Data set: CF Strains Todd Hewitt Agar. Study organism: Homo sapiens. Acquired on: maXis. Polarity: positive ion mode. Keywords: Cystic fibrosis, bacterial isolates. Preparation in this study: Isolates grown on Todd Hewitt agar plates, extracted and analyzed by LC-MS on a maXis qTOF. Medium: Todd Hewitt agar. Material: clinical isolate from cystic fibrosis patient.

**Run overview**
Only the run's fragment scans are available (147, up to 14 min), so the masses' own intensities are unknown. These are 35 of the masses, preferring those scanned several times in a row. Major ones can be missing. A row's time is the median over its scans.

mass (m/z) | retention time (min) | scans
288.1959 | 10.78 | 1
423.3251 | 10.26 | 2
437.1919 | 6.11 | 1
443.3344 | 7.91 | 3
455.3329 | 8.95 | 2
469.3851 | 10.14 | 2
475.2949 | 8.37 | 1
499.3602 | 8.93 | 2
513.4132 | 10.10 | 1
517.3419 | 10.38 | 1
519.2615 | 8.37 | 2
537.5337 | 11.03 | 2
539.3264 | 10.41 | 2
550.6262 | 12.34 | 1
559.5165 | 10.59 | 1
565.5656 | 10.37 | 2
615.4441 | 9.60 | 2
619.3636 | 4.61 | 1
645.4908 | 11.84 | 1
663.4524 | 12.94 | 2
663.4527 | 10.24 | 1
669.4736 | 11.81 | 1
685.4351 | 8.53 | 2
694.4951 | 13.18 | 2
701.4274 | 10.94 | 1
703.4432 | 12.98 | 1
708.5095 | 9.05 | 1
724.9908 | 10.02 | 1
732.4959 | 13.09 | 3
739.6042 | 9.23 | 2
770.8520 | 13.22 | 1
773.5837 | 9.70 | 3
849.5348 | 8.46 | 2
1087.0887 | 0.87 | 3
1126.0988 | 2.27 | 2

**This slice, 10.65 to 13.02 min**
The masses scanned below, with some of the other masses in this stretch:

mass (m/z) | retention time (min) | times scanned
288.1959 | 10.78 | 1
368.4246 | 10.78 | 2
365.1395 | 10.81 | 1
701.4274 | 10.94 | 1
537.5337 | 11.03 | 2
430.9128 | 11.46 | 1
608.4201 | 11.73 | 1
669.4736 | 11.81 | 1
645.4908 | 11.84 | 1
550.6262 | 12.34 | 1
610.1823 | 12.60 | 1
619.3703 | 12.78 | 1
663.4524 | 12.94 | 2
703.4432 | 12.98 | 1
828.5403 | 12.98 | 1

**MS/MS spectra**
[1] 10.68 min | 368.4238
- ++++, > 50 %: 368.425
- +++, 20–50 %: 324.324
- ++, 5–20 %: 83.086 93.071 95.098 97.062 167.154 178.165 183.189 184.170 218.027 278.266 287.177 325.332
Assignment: Composition C25H54N+; not identified further. This scan alone may not settle the call.

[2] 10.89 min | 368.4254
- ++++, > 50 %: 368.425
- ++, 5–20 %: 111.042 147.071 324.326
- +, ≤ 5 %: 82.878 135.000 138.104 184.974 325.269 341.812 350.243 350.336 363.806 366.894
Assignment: Tentative composition C25H54N+. This scan alone may not settle the call.

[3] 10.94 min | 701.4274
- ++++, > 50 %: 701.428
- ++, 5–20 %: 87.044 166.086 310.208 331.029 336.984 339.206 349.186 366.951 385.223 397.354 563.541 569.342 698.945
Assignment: Tentative composition C40H61O10+. This scan alone may not settle the call.

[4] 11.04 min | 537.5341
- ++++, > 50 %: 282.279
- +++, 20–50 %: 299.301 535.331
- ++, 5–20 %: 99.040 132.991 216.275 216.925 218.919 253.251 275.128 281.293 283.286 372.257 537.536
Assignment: Ion C34H69N2O2+, likely [M+H]+ of C34H68N2O2; structure open. Much of the strong signal is not assigned to this ion.

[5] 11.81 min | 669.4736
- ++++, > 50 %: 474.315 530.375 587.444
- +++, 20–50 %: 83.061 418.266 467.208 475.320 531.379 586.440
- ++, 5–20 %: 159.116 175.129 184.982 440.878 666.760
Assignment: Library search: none. No formula scored well. By mass alone: 83.061 C4H7N2+.

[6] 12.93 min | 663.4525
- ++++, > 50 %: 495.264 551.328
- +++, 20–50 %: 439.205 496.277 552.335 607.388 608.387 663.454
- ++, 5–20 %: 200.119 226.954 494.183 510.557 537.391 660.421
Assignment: Ion C42H64O4P+, likely [M+H]+ of C42H63O4P; structure open. Confidence 0.81.
Peak formulas, by exact mass:
663.454 = precursor
607.388 = C38H56O4P+ loss of C4H8
551.328 = C34H48O4P+ loss of C8H16
495.264 = C30H40O4P+ loss of C12H24
439.205 = C26H32O4P+
Chance of each structure for C42H63O4P [M+H]+:
Tris(2,4-di-tert-butylphenyl)phosphate, CC(C)(C)c1ccc(OP(=O)(Oc2ccc(C(C)(C)C)cc2C(C)(C)C)Oc2ccc(C(C)(C)C)cc2C(C)(C)C)c(C(C)(C)C)c1, p=0.43
tris(2,6-ditert-butylphenyl) phosphate, CC(C)(C)c1cccc(C(C)(C)C)c1OP(=O)(Oc1c(C(C)(C)C)cccc1C(C)(C)C)Oc1c(C(C)(C)C)cccc1C(C)(C)C, p=0.05
not listed, p=0.52

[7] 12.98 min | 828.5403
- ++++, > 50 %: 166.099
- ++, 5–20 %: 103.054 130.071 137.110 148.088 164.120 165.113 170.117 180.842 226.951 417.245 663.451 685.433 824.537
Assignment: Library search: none. No formula scored well. By mass alone: 103.054 C8H7+.

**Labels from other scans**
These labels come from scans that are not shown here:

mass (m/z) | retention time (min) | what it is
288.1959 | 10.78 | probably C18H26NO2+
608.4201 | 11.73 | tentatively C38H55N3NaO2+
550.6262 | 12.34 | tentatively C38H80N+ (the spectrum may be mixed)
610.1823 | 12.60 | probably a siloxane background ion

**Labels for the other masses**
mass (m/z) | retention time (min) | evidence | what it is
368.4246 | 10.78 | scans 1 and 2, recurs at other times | probably C25H54N+ (perhaps background, or a peak's tail)
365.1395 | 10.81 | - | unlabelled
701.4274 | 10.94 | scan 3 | tentatively C40H61O10+
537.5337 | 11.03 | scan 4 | probably C34H68N2O2 [M+H]+ (the spectrum may be mixed)
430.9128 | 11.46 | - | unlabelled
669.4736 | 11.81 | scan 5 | unlabelled
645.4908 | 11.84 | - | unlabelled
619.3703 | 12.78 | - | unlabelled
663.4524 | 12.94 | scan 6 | probably C42H63O4P [M+H]+
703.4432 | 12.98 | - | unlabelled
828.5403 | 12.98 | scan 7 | unlabelled